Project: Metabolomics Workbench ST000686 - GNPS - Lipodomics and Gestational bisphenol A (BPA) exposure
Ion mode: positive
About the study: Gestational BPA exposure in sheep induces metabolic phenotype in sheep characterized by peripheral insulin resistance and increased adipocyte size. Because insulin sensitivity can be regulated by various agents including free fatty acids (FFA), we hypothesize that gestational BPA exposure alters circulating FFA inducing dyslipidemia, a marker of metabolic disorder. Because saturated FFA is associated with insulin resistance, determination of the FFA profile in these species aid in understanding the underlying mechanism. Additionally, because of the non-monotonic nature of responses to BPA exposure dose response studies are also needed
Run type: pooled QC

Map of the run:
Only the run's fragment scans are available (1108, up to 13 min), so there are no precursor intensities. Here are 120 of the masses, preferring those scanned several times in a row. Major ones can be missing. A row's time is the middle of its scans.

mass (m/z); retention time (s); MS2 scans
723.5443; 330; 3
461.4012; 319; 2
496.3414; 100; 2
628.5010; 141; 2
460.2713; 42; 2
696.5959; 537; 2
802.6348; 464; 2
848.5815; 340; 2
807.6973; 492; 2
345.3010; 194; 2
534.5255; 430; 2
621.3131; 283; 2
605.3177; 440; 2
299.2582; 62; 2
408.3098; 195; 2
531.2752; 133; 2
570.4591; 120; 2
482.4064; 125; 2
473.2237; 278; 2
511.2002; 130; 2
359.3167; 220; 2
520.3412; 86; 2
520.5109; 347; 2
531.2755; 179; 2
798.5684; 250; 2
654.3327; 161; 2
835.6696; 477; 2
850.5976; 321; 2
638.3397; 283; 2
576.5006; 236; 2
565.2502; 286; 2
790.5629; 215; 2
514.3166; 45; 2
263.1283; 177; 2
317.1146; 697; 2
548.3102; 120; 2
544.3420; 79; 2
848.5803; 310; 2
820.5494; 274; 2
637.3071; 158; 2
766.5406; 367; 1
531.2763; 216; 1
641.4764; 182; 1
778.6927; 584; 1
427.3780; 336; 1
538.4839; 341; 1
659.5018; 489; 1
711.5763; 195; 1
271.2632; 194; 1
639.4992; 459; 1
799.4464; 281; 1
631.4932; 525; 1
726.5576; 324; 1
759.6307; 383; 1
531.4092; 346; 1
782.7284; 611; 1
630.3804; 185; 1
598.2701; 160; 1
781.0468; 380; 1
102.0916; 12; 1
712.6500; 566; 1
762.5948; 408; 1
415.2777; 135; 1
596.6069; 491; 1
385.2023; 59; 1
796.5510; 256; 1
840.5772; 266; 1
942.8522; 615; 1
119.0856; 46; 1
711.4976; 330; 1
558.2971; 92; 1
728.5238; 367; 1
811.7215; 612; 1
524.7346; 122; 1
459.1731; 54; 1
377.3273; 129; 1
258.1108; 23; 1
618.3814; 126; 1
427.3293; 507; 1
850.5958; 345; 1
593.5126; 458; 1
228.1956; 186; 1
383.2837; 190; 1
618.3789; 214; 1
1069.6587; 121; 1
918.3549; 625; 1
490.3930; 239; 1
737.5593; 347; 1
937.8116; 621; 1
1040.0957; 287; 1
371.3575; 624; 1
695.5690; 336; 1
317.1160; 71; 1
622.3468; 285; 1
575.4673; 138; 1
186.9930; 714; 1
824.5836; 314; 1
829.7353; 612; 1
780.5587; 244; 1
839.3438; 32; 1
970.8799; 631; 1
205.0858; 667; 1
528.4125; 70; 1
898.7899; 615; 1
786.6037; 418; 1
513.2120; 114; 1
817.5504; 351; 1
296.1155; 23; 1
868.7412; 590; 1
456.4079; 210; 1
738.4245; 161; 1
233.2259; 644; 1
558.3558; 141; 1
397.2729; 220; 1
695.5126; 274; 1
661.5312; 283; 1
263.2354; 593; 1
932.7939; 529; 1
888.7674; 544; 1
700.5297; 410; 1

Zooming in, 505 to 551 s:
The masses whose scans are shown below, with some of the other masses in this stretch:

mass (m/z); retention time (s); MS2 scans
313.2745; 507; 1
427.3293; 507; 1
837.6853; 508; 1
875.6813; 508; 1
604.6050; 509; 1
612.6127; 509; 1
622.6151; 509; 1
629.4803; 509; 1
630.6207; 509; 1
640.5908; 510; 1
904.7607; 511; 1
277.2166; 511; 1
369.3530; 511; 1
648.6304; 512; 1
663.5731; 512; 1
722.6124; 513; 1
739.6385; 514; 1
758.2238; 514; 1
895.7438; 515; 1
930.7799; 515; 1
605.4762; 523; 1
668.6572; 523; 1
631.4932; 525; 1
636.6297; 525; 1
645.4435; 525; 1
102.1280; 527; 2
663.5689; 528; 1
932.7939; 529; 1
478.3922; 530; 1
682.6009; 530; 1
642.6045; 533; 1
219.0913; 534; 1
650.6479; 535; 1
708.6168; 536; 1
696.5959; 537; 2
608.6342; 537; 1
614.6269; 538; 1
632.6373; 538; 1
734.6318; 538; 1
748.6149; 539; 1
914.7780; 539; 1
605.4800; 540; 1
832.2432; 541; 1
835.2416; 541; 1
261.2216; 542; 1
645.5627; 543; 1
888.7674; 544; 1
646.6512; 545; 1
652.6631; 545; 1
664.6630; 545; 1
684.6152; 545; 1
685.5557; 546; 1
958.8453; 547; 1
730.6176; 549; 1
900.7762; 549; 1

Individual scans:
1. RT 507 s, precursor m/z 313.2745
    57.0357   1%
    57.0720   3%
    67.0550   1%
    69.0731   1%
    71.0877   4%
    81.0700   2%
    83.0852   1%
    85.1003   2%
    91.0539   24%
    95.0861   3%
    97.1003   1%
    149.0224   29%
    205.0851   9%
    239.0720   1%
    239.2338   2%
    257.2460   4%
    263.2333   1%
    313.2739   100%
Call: Ion formula C19H37O3+; adduct and structure open.

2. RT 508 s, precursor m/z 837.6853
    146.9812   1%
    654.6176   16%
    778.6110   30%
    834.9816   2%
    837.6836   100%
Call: Probably SM 42:1;O2, C47H95N2O6P, as [M+Na]+.
Assigned peaks:
- 778.6110 C44H86NNaO6P+ (loss of C3H9N)
- 837.6836 C47H95N2NaO6P+ precursor

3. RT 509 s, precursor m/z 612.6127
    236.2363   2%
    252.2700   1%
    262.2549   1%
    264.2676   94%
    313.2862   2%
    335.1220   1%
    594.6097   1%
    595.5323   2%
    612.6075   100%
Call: Ion formula probably C42H78NO+. Another ion of the same compound would help confirm this.
Assigned peaks:
- 264.2676 C18H34N+
- 612.6075 C42H78NO+ precursor

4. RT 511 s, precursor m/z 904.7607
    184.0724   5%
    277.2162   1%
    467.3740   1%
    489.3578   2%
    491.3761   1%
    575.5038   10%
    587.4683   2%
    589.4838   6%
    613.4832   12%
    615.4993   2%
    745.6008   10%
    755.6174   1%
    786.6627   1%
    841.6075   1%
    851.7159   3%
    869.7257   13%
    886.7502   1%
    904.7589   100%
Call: Formula: undetermined. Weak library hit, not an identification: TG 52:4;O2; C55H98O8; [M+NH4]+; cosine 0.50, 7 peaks.

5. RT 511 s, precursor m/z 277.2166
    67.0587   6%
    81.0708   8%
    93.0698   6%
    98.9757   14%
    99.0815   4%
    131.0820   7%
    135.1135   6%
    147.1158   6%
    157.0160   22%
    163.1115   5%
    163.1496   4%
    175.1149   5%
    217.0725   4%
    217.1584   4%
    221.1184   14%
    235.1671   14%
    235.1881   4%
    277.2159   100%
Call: Ion formula probably C18H29O2+.

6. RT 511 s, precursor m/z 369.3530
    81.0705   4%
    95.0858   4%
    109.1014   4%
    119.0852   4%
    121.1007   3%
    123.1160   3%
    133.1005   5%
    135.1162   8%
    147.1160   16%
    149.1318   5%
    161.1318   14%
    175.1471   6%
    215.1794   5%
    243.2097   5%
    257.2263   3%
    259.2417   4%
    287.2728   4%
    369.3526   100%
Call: Ion formula C27H45+; adduct and structure open. Class: Steroids and steroid derivatives.
Assigned peaks:
- 81.0705 C6H9+
- 95.0858 C7H11+
- 109.1014 C8H13+
- 119.0852 C9H11+
- 121.1007 C9H13+
- 123.1160 C9H15+
- 133.1005 C10H13+
- 135.1162 C10H15+
- 147.1160 C11H15+
- 149.1318 C11H17+
- 161.1318 C12H17+
- 175.1471 C13H19+
- 215.1794 C16H23+
- 243.2097 C18H27+
- 257.2263 C19H29+
- 259.2417 C19H31+
- 287.2728 C21H35+ (loss of C6H10)
- 369.3526 C27H45+ precursor

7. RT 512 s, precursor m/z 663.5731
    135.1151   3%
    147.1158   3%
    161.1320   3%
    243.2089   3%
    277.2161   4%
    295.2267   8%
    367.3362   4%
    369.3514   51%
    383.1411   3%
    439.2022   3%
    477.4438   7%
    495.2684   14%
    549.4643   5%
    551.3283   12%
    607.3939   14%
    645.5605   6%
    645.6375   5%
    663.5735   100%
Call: Ion C45H75O3+, likely [M+H]+ of C45H74O3; structure open. Class: Steroids and steroid derivatives.
Assigned peaks:
- 147.1158 C11H15+
- 161.1320 C12H17+
- 243.2089 C18H27+
- 277.2161 C18H29O2+
- 295.2267 C18H31O3+
- 367.3362 C27H43+
- 369.3514 C27H45+
- 477.4438 C35H57+
- 549.4643 C38H61O2+
- 645.5605 C45H73O2+ (loss of H2O)
- 663.5735 C45H75O3+ precursor

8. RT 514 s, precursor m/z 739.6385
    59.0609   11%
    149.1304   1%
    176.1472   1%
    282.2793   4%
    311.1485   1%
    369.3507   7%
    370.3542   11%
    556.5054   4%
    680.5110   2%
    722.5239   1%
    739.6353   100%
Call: Ion formula probably C47H83N2O4+. Another ion of the same compound would help confirm this.
Assigned peaks:
- 59.0609 C2H7N2+
- 282.2793 C18H36NO+
- 369.3507 C27H45+
- 556.5054 C37H66NO2+
- 739.6353 C47H83N2O4+ precursor

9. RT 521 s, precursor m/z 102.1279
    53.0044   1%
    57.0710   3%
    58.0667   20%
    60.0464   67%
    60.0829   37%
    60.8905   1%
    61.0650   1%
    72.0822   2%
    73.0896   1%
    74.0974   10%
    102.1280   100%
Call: Ion formula probably C6H16N+. Some main peaks are unassigned, so the spectrum may be mixed.

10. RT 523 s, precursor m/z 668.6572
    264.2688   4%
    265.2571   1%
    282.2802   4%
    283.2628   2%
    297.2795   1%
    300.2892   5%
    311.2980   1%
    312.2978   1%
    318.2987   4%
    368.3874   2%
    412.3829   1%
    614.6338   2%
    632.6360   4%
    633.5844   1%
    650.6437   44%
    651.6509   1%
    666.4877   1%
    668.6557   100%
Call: A weak lead: Cer 42:0;O3, C42H85NO4, [M+H]+.
Assigned peaks:
- 264.2688 C18H34N+
- 282.2802 C18H36NO+
- 300.2892 C18H38NO2+
- 318.2987 C18H40NO3+
- 368.3874 C24H50NO+
- 632.6360 C42H82NO2+ (loss of 2 H2O)
- 650.6437 C42H84NO3+ (loss of H2O)
- 668.6557 C42H86NO4+ precursor

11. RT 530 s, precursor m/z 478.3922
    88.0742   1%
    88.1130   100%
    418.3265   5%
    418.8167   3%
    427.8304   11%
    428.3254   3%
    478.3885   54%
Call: Ion formula probably C29H52NO4+. Class: Steroids and steroid derivatives. This scan alone may not settle the call.
Assigned peaks:
- 88.1130 C5H14N+
- 478.3885 C29H52NO4+ precursor

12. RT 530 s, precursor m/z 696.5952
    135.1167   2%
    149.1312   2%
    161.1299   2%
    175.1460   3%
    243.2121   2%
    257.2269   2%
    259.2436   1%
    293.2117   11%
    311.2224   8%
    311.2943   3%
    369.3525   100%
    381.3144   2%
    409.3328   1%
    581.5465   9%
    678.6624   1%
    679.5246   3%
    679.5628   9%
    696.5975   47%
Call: Ion C45H78NO4+, likely [M+NH4]+ of C45H74O4; structure open. Class: Steroids and steroid derivatives.
Assigned peaks:
- 293.2117 C18H29O3+
- 311.2224 C18H31O4+
- 369.3525 C27H45+
- 581.5465 C37H73O4+
- 679.5628 C45H75O4+ (loss of NH3)
- 696.5975 C45H78NO4+ precursor

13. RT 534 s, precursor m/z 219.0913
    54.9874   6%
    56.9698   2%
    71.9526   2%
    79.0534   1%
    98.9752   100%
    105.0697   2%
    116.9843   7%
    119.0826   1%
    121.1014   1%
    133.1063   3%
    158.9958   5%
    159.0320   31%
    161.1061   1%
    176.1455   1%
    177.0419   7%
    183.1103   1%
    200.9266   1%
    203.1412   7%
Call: Likely metal adduct ion.

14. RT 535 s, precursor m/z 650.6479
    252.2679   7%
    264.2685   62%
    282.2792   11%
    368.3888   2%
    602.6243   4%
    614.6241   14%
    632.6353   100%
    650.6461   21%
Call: Fragments are those of a ceramide. Mass fits Cer 18:1;O2/24:0, C42H83NO3, as [M+H]+.
Assigned peaks:
- 252.2679 C17H34N+
- 264.2685 C18H34N+
- 282.2792 C18H36NO+
- 614.6241 C42H80NO+ (loss of 2 H2O)
- 632.6353 C42H82NO2+ (loss of H2O)
- 650.6461 C42H84NO3+ precursor

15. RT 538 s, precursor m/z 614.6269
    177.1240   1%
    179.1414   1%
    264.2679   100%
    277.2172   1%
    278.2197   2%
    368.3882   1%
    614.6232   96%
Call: Appears at about the same time as scan 14, and the two masses fit one molecule, C42H83NO3, as [M+H]+ there and [M+H-2H2O]+ here. So this ion is probably C42H80NO+.
Assigned peaks:
- 264.2679 C18H34N+
- 614.6232 C42H80NO+ precursor

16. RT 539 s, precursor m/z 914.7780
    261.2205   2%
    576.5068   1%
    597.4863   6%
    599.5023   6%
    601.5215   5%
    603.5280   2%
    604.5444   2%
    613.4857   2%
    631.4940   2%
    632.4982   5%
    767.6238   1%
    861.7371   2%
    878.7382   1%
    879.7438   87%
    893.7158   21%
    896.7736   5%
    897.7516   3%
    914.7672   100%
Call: Ion C57H104NO7+, likely [M+NH4]+ of C57H100O7; structure open. Class: Glycerolipids.
Assigned peaks:
- 597.4863 C39H65O4+
- 599.5023 C39H67O4+
- 601.5215 C39H69O4+
- 879.7438 C57H99O6+ (loss of H2O + NH3)
- 896.7736 C57H102NO6+ (loss of H2O)

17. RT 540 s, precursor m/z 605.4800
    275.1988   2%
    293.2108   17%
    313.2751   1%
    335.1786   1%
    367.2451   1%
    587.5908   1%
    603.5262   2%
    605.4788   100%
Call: Ion formula probably C37H65O6+. This scan alone may not settle the call.
Assigned peaks:
- 275.1988 C18H27O2+
- 293.2108 C18H29O3+
- 605.4788 C37H65O6+ precursor

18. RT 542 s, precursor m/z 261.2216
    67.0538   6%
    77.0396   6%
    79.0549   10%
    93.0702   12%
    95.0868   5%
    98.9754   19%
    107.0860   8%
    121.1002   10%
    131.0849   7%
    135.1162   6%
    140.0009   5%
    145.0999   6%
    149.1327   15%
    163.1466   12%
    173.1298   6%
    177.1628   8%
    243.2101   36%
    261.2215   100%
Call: A weak lead: FA 18:3, C18H30O2, [M+H-H2O]+.
Assigned peaks:
- 67.0538 C5H7+
- 79.0549 C6H7+
- 93.0702 C7H9+
- 107.0860 C8H11+
- 121.1002 C9H13+
- 131.0849 C10H11+
- 135.1162 C10H15+
- 145.0999 C11H13+
- 149.1327 C11H17+
- 163.1466 C12H19+ (loss of C6H10O)
- 177.1628 C13H21+ (loss of C5H8O)
- 243.2101 C18H27+ (loss of H2O)
- 261.2215 C18H29O+ precursor

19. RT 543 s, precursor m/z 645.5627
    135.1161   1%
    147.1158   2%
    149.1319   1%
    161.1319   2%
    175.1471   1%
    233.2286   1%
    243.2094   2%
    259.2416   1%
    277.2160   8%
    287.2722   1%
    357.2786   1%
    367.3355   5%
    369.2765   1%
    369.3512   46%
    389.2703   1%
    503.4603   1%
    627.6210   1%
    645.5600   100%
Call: A weak lead: CE 18:4, C45H72O2, [M+H]+.
Assigned peaks:
- 161.1319 C12H17+
- 277.2160 C18H29O2+
- 367.3355 C27H43+
- 369.3512 C27H45+
- 645.5600 C45H73O2+ precursor

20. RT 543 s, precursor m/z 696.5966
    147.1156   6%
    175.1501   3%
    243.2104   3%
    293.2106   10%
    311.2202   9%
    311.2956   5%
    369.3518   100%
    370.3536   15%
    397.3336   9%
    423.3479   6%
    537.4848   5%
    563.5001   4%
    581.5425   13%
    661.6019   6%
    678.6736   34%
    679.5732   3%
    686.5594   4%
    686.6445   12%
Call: Ion C45H78NO4+, likely [M+NH4]+ of C45H74O4; structure open. Class: Steroids and steroid derivatives.
Assigned peaks:
- 147.1156 C11H15+
- 293.2106 C18H29O3+
- 311.2202 C18H31O4+
- 311.2956 C20H39O2+
- 369.3518 C27H45+
- 423.3479 C26H47O4+
- 537.4848 C34H65O4+
- 563.5001 C36H67O4+

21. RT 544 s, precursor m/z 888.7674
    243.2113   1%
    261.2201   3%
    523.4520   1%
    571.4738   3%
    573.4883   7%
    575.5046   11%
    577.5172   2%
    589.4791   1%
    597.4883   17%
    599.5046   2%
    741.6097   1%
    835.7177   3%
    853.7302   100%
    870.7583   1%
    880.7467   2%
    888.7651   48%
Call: Ion C55H102NO7+, likely [M+NH4]+ of C55H98O7; structure open. Class: Glycerolipids.
Assigned peaks:
- 573.4883 C37H65O4+
- 575.5046 C37H67O4+
- 853.7302 C55H97O6+ (loss of H2O + NH3)
- 888.7651 C55H102NO7+ precursor

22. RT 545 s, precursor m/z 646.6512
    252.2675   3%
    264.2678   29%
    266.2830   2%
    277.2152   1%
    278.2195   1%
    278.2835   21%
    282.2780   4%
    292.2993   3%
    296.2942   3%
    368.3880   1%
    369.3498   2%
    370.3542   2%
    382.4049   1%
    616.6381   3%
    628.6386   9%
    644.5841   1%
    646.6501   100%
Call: Ion formula C43H84NO2+; adduct and structure open. Class: Sphingolipids.
Assigned peaks:
- 252.2675 C17H34N+
- 264.2678 C18H34N+
- 266.2830 C18H36N+
- 278.2835 C19H36N+
- 282.2780 C18H36NO+
- 292.2993 C20H38N+
- 296.2942 C19H38NO+
- 616.6381 C42H82NO+ (loss of CH2O)
- 628.6386 C43H82NO+ (loss of H2O)
- 646.6501 C43H84NO2+ precursor

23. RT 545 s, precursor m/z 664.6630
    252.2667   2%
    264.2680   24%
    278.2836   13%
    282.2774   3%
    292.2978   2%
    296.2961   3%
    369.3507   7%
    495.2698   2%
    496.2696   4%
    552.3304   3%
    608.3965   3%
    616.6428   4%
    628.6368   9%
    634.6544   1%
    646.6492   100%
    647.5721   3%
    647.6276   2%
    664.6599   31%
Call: Ion C43H86NO3+, likely [M+H]+ of C43H85NO3; structure open. Class: Sphingolipids.
Assigned peaks:
- 264.2680 C18H34N+
- 278.2836 C19H36N+
- 628.6368 C43H82NO+ (loss of 2 H2O)
- 646.6492 C43H84NO2+ (loss of H2O)
- 664.6599 C43H86NO3+ precursor

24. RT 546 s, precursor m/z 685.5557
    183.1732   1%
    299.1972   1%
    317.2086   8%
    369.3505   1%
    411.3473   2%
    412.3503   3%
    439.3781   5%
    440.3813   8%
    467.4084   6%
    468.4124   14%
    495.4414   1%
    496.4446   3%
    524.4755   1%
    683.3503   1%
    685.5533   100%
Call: Ion formula probably C45H74NaO3+. Another ion of the same compound would help confirm this.

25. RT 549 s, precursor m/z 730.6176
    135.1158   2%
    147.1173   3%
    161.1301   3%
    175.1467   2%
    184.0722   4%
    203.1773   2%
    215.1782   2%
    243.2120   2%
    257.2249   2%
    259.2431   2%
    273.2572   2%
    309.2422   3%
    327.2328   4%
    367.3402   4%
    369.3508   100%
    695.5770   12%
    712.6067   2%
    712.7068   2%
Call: Probably CE 22:6;O, C49H76O3, as [M+NH4]+.
Assigned peaks:
- 369.3508 C27H45+
- 695.5770 C49H75O2+ (loss of H2O + NH3)

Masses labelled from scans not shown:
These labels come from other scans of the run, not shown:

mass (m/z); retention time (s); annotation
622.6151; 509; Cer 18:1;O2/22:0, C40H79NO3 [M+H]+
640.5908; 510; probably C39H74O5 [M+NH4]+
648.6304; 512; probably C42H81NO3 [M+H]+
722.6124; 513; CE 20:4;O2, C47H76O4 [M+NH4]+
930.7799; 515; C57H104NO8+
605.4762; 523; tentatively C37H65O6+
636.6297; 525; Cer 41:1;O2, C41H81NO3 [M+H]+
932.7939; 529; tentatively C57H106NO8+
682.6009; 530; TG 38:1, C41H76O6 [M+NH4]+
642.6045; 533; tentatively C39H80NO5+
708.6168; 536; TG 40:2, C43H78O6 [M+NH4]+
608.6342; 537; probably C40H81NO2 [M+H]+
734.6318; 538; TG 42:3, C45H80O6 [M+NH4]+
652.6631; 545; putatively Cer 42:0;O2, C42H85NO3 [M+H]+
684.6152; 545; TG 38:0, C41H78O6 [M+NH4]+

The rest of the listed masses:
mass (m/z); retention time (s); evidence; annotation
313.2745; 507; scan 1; probably C19H37O3+
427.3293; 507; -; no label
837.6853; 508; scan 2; likely SM 42:1;O2, C47H95N2O6P [M+Na]+
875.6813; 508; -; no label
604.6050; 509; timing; probably [M+H-H2O]+ of the molecule that gives 622.6151 (Cer 18:1;O2/22:0)
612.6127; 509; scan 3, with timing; probably [M+H-2H2O]+ of the molecule that gives 648.6304 (C42H81NO3)
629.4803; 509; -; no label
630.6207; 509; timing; probably [M+H-H2O]+ of the molecule that gives 648.6304 (C42H81NO3)
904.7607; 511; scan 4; no label
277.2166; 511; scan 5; tentatively C18H29O2+
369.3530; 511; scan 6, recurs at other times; C27H45+ (perhaps background, or a peak's tail)
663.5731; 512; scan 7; probably C45H74O3 [M+H]+
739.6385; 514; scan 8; tentatively C47H83N2O4+
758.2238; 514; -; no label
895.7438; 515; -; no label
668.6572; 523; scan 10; tentatively Cer 42:0;O3, C42H85NO4 [M+H]+
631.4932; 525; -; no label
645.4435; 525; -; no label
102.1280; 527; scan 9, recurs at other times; tentatively C6H16N+ (the spectrum may be mixed) (perhaps background, or a peak's tail)
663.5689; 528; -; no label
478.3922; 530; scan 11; tentatively C29H52NO4+
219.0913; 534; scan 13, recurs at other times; probably a metal adduct ion (perhaps background, or a peak's tail)
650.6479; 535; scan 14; Cer 18:1;O2/24:0, C42H83NO3 [M+H]+
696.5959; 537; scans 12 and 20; probably C45H74O4 [M+NH4]+
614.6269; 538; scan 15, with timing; probably [M+H-2H2O]+ of the molecule that gives 650.6479 (Cer 18:1;O2/24:0)
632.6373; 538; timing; probably [M+H-H2O]+ of the molecule that gives 650.6479 (Cer 18:1;O2/24:0)
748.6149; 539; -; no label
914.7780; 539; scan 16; probably C57H100O7 [M+NH4]+
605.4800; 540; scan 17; tentatively C37H65O6+
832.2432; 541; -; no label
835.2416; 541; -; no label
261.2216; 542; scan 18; tentatively FA 18:3, C18H30O2 [M+H-H2O]+
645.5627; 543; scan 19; tentatively CE 18:4, C45H72O2 [M+H]+
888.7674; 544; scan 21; probably C55H98O7 [M+NH4]+
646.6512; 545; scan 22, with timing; probably [M+H-H2O]+ of the molecule that gives 664.6630 (C43H85NO3)
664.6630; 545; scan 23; probably C43H85NO3 [M+H]+
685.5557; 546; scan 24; tentatively C45H74NaO3+
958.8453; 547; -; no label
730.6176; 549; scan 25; likely CE 22:6;O, C49H76O3 [M+NH4]+
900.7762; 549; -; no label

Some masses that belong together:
- At 509 s, 2 masses probably come from one molecule, Cer 18:1;O2/22:0 (C40H79NO3): 622.6151 [M+H]+ and 604.6050 [M+H-H2O]+.
- At 512 s, 3 masses probably come from one molecule, C42H81NO3: 648.6304 [M+H]+, 630.6207 [M+H-H2O]+ and 612.6127 [M+H-2H2O]+.
- At 535 s, 3 masses probably come from one molecule, Cer 18:1;O2/24:0 (C42H83NO3): 650.6479 [M+H]+, 632.6373 [M+H-H2O]+ and 614.6269 [M+H-2H2O]+.
- At 545 s, 2 masses probably come from one molecule, C43H85NO3: 664.6630 [M+H]+ and 646.6512 [M+H-H2O]+.